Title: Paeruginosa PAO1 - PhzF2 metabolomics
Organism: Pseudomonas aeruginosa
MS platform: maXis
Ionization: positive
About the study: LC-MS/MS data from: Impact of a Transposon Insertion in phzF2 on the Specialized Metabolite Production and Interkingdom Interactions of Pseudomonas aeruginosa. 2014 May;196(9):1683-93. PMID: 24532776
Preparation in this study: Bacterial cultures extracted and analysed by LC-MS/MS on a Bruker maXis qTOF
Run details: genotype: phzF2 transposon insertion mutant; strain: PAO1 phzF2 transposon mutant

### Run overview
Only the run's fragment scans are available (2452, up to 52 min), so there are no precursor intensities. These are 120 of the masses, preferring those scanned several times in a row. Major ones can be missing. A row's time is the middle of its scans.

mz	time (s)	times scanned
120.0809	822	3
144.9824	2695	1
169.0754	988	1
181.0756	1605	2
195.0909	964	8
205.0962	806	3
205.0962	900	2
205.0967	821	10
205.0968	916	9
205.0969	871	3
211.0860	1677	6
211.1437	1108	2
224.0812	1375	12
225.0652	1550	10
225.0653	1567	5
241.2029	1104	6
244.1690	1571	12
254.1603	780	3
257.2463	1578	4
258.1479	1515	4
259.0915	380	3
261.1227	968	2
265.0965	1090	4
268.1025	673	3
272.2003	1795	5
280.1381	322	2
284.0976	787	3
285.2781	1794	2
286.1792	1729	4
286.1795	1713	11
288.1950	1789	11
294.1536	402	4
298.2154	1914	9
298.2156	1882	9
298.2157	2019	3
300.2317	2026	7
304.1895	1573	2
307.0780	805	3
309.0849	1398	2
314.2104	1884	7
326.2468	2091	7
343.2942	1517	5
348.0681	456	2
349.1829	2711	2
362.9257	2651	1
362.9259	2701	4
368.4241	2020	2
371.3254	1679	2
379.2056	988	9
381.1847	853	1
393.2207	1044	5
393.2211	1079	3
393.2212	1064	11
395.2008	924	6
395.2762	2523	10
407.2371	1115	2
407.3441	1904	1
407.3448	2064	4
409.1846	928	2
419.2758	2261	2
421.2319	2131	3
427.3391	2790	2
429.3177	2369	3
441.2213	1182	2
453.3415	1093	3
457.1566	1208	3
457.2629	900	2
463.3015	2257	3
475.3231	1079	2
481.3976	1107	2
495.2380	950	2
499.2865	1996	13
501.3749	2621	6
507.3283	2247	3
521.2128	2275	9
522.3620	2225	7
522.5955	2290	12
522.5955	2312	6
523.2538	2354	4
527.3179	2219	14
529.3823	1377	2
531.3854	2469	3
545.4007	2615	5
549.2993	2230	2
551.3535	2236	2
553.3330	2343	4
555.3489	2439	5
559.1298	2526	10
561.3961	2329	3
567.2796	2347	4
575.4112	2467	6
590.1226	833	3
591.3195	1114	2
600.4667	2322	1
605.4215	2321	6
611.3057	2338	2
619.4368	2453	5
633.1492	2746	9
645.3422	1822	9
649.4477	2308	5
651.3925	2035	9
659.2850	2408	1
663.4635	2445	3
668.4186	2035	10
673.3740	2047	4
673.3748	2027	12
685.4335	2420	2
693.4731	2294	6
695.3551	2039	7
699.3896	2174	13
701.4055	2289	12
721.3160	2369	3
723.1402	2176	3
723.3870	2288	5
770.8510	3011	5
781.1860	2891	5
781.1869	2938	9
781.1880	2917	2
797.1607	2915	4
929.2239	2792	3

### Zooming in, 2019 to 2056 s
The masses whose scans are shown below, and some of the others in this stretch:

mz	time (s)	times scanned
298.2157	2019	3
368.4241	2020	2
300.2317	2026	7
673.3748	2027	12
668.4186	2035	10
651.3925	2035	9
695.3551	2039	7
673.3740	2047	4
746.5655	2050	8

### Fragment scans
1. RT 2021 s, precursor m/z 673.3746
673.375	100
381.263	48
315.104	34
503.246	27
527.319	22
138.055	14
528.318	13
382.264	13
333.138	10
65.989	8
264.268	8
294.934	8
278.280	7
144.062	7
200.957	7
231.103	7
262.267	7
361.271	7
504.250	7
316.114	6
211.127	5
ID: [M+Na]+ of C32H58O13; a weak lead is Rha-Rha-C10-C10, CCCCCCCC(CC(=O)O)OC(=O)CC(CCCCCCC)OC1OC(C)C(O)C(O)C1OC1OC(C)C(O)C(O)C1O or something close to it. This scan alone may not settle the call.
Annotated peaks:
- 673.375 C32H58NaO13+ (precursor)
- 527.319 C26H48NaO9+
- 333.138 C11H25O11+
- 231.103 C14H15O3+

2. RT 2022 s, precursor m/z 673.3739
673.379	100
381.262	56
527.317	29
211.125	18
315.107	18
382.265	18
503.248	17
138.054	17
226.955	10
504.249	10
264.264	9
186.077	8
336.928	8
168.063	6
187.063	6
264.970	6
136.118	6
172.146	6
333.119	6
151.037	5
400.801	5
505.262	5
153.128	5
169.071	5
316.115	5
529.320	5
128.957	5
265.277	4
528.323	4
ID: [M+Na]+ of C32H58O13; a weak lead is Rha-Rha-C10-C10, CCCCCCCC(CC(=O)O)OC(=O)CC(CCCCCCC)OC1OC(C)C(O)C(O)C1OC1OC(C)C(O)C(O)C1O or something close to it. Class: Fatty Acyls. This scan alone may not settle the call.
Annotated peaks:
- 673.379 C32H58NaO13+ (precursor)
- 527.317 C26H48NaO9+
- 169.071 C5H13O6+
- 153.128 C10H17O+
- 151.037 C6H8NaO3+

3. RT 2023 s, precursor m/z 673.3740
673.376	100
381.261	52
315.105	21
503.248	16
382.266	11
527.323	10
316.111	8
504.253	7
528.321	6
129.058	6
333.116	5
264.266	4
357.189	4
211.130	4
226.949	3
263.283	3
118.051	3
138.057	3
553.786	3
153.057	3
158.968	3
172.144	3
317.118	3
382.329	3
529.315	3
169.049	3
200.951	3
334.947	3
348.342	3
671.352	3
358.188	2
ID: [M+Na]+ of C32H58O13; a weak lead is Rha-Rha-C10-C10, CCCCCCCC(CC(=O)O)OC(=O)CC(CCCCCCC)OC1OC(C)C(O)C(O)C1OC1OC(C)C(O)C(O)C1O or something close to it.
Annotated peaks:
- 673.376 C32H58NaO13+ (precursor)
- 211.130 C10H20NaO3+

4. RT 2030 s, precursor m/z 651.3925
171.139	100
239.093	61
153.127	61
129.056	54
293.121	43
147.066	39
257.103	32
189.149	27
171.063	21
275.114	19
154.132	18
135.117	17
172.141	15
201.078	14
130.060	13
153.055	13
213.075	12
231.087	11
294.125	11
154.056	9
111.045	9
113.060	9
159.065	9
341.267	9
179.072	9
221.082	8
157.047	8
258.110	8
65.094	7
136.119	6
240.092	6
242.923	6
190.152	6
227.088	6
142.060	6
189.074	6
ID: [M+H]+ of C32H58O13; a weak lead is Rha-Rha-C10-C10, CCCCCCCC(CC(=O)O)OC(=O)CC(CCCCCCC)OC1OC(C)C(O)C(O)C1OC1OC(C)C(O)C(O)C1O or something close to it.
Annotated peaks:
- 341.267 C20H37O4+
- 293.121 C12H21O8+
- 275.114 C12H19O7+
- 257.103 C12H17O6+
- 239.093 C12H15O5+
- 231.087 C10H15O6+
- 221.082 C12H13O4+
- 213.075 C10H13O5+
- 201.078 C9H13O5+
- 189.149 C10H21O3+
- 189.074 C8H13O5+
- 171.139 C10H19O2+
- 159.065 C7H11O4+
- 153.127 C10H17O+
- 153.055 C8H9O3+
- 147.066 C6H11O4+
- 135.117 C10H15+
- 129.056 C6H9O3+
- 113.060 C6H9O2+
- 111.045 C6H7O2+

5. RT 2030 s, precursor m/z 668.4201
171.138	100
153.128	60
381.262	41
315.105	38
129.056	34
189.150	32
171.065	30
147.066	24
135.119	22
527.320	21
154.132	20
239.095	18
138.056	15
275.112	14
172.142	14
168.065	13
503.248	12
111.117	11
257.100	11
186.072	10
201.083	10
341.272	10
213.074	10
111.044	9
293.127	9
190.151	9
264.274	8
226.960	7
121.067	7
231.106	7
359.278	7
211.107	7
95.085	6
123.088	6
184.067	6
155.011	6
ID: Appears at about the same time as scan 4, and the two masses fit one molecule, C32H58O13, as [M+H]+ there and [M+NH4]+ here. The ion is then C32H62NO13+.
Candidates for C32H58O13 [M+NH4]+, with the chance of each:
- Rha-Rha-C10-C10, CCCCCCCC(CC(=O)O)OC(=O)CC(CCCCCCC)OC1OC(C)C(O)C(O)C1OC1OC(C)C(O)C(O)C1O, p=0.47
- CCCCCCCC(CC(=O)O)OC(=O)CC(CCCCCCC)OC1OC(C)C(O)C(OC2OC(C)C(O)C(O)C2O)C1O, p=0.12
- not listed, p=0.41
Annotated peaks:
- 359.278 C20H39O5+
- 275.112 C12H19O7+
- 257.100 C12H17O6+
- 189.150 C10H21O3+
- 171.138 C10H19O2+
- 171.065 C8H11O4+
- 168.065 C8H10NO3+
- 153.128 C10H17O+
- 147.066 C6H11O4+
- 129.056 C6H9O3+
- 111.117 C8H15+
- 111.044 C6H7O2+
- 95.085 C7H11+

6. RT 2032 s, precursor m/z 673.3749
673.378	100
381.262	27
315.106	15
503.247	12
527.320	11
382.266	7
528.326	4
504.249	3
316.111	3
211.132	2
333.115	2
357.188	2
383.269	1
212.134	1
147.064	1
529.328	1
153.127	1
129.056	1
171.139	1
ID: [M+Na]+ of C32H58O13; a weak lead is Rha-Rha-C10-C10, CCCCCCCC(CC(=O)O)OC(=O)CC(CCCCCCC)OC1OC(C)C(O)C(O)C1OC1OC(C)C(O)C(O)C1O or something close to it. Class: Fatty Acyls.
Annotated peaks:
- 673.378 C32H58NaO13+ (precursor)
- 527.320 C26H48NaO9+

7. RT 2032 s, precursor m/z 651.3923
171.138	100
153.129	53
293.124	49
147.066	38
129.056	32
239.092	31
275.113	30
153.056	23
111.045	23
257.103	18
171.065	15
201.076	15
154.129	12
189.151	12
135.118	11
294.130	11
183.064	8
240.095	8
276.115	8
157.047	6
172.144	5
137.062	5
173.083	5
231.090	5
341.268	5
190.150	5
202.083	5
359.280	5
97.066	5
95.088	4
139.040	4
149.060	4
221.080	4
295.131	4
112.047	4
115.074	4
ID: [M+H]+ of C32H58O13; a weak lead is Rha-Rha-C10-C10, CCCCCCCC(CC(=O)O)OC(=O)CC(CCCCCCC)OC1OC(C)C(O)C(O)C1OC1OC(C)C(O)C(O)C1O or something close to it.
Annotated peaks:
- 359.280 C20H39O5+
- 341.268 C20H37O4+
- 293.124 C12H21O8+
- 275.113 C12H19O7+
- 257.103 C12H17O6+
- 239.092 C12H15O5+
- 221.080 C12H13O4+
- 201.076 C9H13O5+
- 183.064 C9H11O4+
- 171.138 C10H19O2+
- 171.065 C8H11O4+
- 153.129 C10H17O+
- 153.056 C8H9O3+
- 149.060 C9H9O2+
- 147.066 C6H11O4+
- 139.040 C7H7O3+
- 135.118 C10H15+
- 129.056 C6H9O3+
- 115.074 C6H11O2+
- 111.045 C6H7O2+
- 97.066 C6H9O+

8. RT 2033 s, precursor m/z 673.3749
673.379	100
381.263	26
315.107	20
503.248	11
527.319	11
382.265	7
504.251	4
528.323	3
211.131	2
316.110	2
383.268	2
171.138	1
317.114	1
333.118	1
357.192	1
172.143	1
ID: [M+Na]+ of C32H58O13; a weak lead is Rha-Rha-C10-C10, CCCCCCCC(CC(=O)O)OC(=O)CC(CCCCCCC)OC1OC(C)C(O)C(O)C1OC1OC(C)C(O)C(O)C1O or something close to it.
Annotated peaks:
- 673.379 C32H58NaO13+ (precursor)
- 527.319 C26H48NaO9+
- 357.192 C18H29O7+
- 211.131 C10H20NaO3+
- 171.138 C10H19O2+

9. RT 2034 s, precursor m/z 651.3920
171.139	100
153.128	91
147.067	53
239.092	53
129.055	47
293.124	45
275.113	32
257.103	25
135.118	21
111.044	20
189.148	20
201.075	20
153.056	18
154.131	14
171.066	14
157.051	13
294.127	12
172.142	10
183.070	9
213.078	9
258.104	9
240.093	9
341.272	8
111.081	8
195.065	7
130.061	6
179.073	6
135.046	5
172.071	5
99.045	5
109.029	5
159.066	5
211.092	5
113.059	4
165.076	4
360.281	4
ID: [M+H]+ of C32H58O13; a weak lead is Rha-Rha-C10-C10, CCCCCCCC(CC(=O)O)OC(=O)CC(CCCCCCC)OC1OC(C)C(O)C(O)C1OC1OC(C)C(O)C(O)C1O or something close to it.
Annotated peaks:
- 341.272 C20H37O4+
- 293.124 C12H21O8+
- 275.113 C12H19O7+
- 257.103 C12H17O6+
- 239.092 C12H15O5+
- 213.078 C10H13O5+
- 201.075 C9H13O5+
- 195.065 C10H11O4+
- 189.148 C10H21O3+
- 171.139 C10H19O2+
- 171.066 C8H11O4+
- 165.076 C6H13O5+
- 159.066 C7H11O4+
- 153.128 C10H17O+
- 153.056 C8H9O3+
- 147.067 C6H11O4+
- 135.118 C10H15+
- 129.055 C6H9O3+
- 113.059 C6H9O2+
- 111.081 C7H11O+
- 111.044 C6H7O2+
- 109.029 C6H5O2+
- 99.045 C5H7O2+

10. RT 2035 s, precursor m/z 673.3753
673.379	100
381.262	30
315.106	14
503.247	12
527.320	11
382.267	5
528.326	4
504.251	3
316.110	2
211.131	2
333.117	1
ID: [M+Na]+ of C32H58O13; a weak lead is Rha-Rha-C10-C10, CCCCCCCC(CC(=O)O)OC(=O)CC(CCCCCCC)OC1OC(C)C(O)C(O)C1OC1OC(C)C(O)C(O)C1O or something close to it.
Annotated peaks:
- 673.379 C32H58NaO13+ (precursor)
- 527.320 C26H48NaO9+
- 211.131 C10H20NaO3+

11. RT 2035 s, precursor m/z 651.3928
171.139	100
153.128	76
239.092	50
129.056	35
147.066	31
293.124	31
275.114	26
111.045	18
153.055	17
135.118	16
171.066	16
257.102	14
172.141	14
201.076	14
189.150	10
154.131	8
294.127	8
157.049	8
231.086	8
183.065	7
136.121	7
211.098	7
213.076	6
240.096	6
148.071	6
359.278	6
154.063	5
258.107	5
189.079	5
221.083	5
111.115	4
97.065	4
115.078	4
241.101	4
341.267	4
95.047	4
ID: [M+H]+ of C32H58O13; a weak lead is Rha-Rha-C10-C10, CCCCCCCC(CC(=O)O)OC(=O)CC(CCCCCCC)OC1OC(C)C(O)C(O)C1OC1OC(C)C(O)C(O)C1O or something close to it.
Annotated peaks:
- 359.278 C20H39O5+
- 293.124 C12H21O8+
- 275.114 C12H19O7+
- 257.102 C12H17O6+
- 239.092 C12H15O5+
- 231.086 C10H15O6+
- 213.076 C10H13O5+
- 211.098 C11H15O4+
- 201.076 C9H13O5+
- 189.150 C10H21O3+
- 183.065 C9H11O4+
- 171.139 C10H19O2+
- 171.066 C8H11O4+
- 157.049 C7H9O4+
- 153.128 C10H17O+
- 153.055 C8H9O3+
- 147.066 C6H11O4+
- 135.118 C10H15+
- 129.056 C6H9O3+
- 111.045 C6H7O2+

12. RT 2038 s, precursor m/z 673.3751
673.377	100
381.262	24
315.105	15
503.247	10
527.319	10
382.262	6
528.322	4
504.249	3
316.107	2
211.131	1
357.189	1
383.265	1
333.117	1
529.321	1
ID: [M+Na]+ of C32H58O13; a weak lead is Rha-Rha-C10-C10, CCCCCCCC(CC(=O)O)OC(=O)CC(CCCCCCC)OC1OC(C)C(O)C(O)C1OC1OC(C)C(O)C(O)C1O or something close to it.
Annotated peaks:
- 673.377 C32H58NaO13+ (precursor)
- 527.319 C26H48NaO9+
- 211.131 C10H20NaO3+

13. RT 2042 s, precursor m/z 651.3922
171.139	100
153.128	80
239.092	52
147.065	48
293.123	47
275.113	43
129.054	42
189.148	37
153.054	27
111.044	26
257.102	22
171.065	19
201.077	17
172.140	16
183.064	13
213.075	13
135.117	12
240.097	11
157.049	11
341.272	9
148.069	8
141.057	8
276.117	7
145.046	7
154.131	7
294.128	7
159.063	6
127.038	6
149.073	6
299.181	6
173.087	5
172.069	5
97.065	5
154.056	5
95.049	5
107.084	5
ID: [M+H]+ of C32H58O13; a weak lead is Rha-Rha-C10-C10, CCCCCCCC(CC(=O)O)OC(=O)CC(CCCCCCC)OC1OC(C)C(O)C(O)C1OC1OC(C)C(O)C(O)C1O or something close to it.
Annotated peaks:
- 341.272 C20H37O4+
- 299.181 C23H23+
- 293.123 C12H21O8+
- 275.113 C12H19O7+
- 257.102 C12H17O6+
- 239.092 C12H15O5+
- 213.075 C10H13O5+
- 201.077 C9H13O5+
- 189.148 C10H21O3+
- 183.064 C9H11O4+
- 171.139 C10H19O2+
- 171.065 C8H11O4+
- 157.049 C7H9O4+
- 153.128 C10H17O+
- 153.054 C8H9O3+
- 147.065 C6H11O4+
- 135.117 C10H15+
- 129.054 C6H9O3+
- 127.038 C6H7O3+
- 111.044 C6H7O2+
- 97.065 C6H9O+
- 95.049 C6H7O+

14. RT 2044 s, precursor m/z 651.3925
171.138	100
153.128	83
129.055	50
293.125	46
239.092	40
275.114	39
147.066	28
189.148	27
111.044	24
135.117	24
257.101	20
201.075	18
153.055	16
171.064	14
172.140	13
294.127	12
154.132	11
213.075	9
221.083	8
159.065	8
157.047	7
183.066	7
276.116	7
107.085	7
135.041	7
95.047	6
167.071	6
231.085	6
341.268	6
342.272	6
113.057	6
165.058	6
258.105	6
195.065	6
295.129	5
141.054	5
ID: [M+H]+ of C32H58O13; a weak lead is Rha-Rha-C10-C10, CCCCCCCC(CC(=O)O)OC(=O)CC(CCCCCCC)OC1OC(C)C(O)C(O)C1OC1OC(C)C(O)C(O)C1O or something close to it.
Annotated peaks:
- 341.268 C20H37O4+
- 293.125 C12H21O8+
- 275.114 C12H19O7+
- 257.101 C12H17O6+
- 239.092 C12H15O5+
- 231.085 C10H15O6+
- 221.083 C12H13O4+
- 213.075 C10H13O5+
- 201.075 C9H13O5+
- 195.065 C10H11O4+
- 189.148 C10H21O3+
- 183.066 C9H11O4+
- 171.138 C10H19O2+
- 171.064 C8H11O4+
- 167.071 C9H11O3+
- 159.065 C7H11O4+
- 153.128 C10H17O+
- 153.055 C8H9O3+
- 147.066 C6H11O4+
- 141.054 C7H9O3+
- 135.117 C10H15+
- 129.055 C6H9O3+
- 111.044 C6H7O2+
- 107.085 C8H11+

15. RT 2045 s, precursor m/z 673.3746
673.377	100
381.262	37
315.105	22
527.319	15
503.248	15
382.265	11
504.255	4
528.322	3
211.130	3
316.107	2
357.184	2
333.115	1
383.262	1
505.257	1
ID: [M+Na]+ of C32H58O13; a weak lead is Rha-Rha-C10-C10, CCCCCCCC(CC(=O)O)OC(=O)CC(CCCCCCC)OC1OC(C)C(O)C(O)C1OC1OC(C)C(O)C(O)C1O or something close to it. Class: Fatty Acyls.
Annotated peaks:
- 673.377 C32H58NaO13+ (precursor)
- 527.319 C26H48NaO9+
- 211.130 C10H20NaO3+

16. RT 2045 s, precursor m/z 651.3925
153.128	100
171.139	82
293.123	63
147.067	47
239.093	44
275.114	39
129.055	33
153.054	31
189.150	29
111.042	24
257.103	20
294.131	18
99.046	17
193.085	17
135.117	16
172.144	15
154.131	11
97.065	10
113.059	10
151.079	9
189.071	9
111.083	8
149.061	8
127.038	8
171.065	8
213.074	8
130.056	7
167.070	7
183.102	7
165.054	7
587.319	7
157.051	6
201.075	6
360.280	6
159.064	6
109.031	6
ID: [M+H]+ of C32H58O13; a weak lead is Rha-Rha-C10-C10, CCCCCCCC(CC(=O)O)OC(=O)CC(CCCCCCC)OC1OC(C)C(O)C(O)C1OC1OC(C)C(O)C(O)C1O or something close to it.
Annotated peaks:
- 293.123 C12H21O8+
- 275.114 C12H19O7+
- 257.103 C12H17O6+
- 239.093 C12H15O5+
- 201.075 C9H13O5+
- 193.085 C11H13O3+
- 189.150 C10H21O3+
- 189.071 C15H9+
- 183.102 C10H15O3+
- 171.139 C10H19O2+
- 171.065 C8H11O4+
- 167.070 C9H11O3+
- 165.054 C9H9O3+
- 159.064 C7H11O4+
- 157.051 C7H9O4+
- 153.128 C10H17O+
- 153.054 C8H9O3+
- 149.061 C9H9O2+
- 135.117 C10H15+
- 129.055 C6H9O3+
- 127.038 C6H7O3+
- 113.059 C6H9O2+
- 97.065 C6H9O+

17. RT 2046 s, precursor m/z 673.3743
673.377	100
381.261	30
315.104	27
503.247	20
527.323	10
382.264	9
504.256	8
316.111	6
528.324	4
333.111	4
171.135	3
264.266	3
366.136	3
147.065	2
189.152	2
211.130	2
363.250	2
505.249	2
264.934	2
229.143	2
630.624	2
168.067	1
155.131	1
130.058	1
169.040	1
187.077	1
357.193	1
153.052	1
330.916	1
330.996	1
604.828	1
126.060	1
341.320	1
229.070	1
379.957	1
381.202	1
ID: [M+Na]+ of C32H58O13; a weak lead is Rha-Rha-C10-C10, CCCCCCCC(CC(=O)O)OC(=O)CC(CCCCCCC)OC1OC(C)C(O)C(O)C1OC1OC(C)C(O)C(O)C1O or something close to it. Class: Fatty Acyls.
Annotated peaks:
- 673.377 C32H58NaO13+ (precursor)
- 357.193 C18H29O7+
- 211.130 C10H20NaO3+
- 187.077 C12H11O2+
- 153.052 C6H10NaO3+
- 147.065 C6H11O4+

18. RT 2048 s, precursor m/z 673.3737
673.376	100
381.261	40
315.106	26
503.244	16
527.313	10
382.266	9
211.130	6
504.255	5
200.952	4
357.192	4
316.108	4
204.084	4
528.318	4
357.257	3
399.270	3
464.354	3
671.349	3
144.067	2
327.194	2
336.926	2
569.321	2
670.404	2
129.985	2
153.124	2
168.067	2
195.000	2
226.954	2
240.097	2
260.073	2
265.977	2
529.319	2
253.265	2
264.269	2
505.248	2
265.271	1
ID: [M+Na]+ of C32H58O13; a weak lead is Rha-Rha-C10-C10, CCCCCCCC(CC(=O)O)OC(=O)CC(CCCCCCC)OC1OC(C)C(O)C(O)C1OC1OC(C)C(O)C(O)C1O or something close to it. Class: Fatty Acyls.
Annotated peaks:
- 673.376 C32H58NaO13+ (precursor)
- 569.321 C26H49O13+
- 503.244 C22H40NaO11+
- 399.270 C20H40NaO6+
- 357.192 C18H29O7+
- 211.130 C10H20NaO3+
- 153.124 C8H18NaO+

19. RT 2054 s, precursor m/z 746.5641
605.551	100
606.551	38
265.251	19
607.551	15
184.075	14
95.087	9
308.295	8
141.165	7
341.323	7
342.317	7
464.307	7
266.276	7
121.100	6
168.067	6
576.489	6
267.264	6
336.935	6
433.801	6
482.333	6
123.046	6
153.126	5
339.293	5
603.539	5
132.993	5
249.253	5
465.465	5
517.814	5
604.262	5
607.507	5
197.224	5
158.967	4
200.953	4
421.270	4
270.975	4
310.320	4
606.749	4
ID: Low-mass fragments fit 141.165 C10H21+, 95.087 C7H11+. No formula scored well. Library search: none.

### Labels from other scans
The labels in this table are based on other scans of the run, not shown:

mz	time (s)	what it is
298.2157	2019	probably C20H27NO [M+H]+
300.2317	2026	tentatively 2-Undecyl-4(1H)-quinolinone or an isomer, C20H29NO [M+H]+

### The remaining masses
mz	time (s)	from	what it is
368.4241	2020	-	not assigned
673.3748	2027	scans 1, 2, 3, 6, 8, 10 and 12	tentatively Rha-Rha-C10-C10 or an isomer, C32H58O13 [M+Na]+
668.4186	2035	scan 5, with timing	probably [M+NH4]+ of the molecule that gives 651.3925 (tentatively Rha-Rha-C10-C10 or an isomer)
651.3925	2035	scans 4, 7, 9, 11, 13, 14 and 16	tentatively Rha-Rha-C10-C10 or an isomer, C32H58O13 [M+H]+
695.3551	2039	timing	probably [M+2Na-H]+ of the molecule that gives 651.3925 (tentatively Rha-Rha-C10-C10 or an isomer)
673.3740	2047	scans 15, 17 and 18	tentatively Rha-Rha-C10-C10 or an isomer, C32H58O13 [M+Na]+
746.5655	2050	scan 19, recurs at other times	not assigned (perhaps background, or a peak's tail)

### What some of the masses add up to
- At 2035 s, 3 masses probably come from one molecule, tentatively Rha-Rha-C10-C10 or an isomer (C32H58O13): 651.3925 [M+H]+, 668.4186 [M+NH4]+ and 695.3551 [M+2Na-H]+.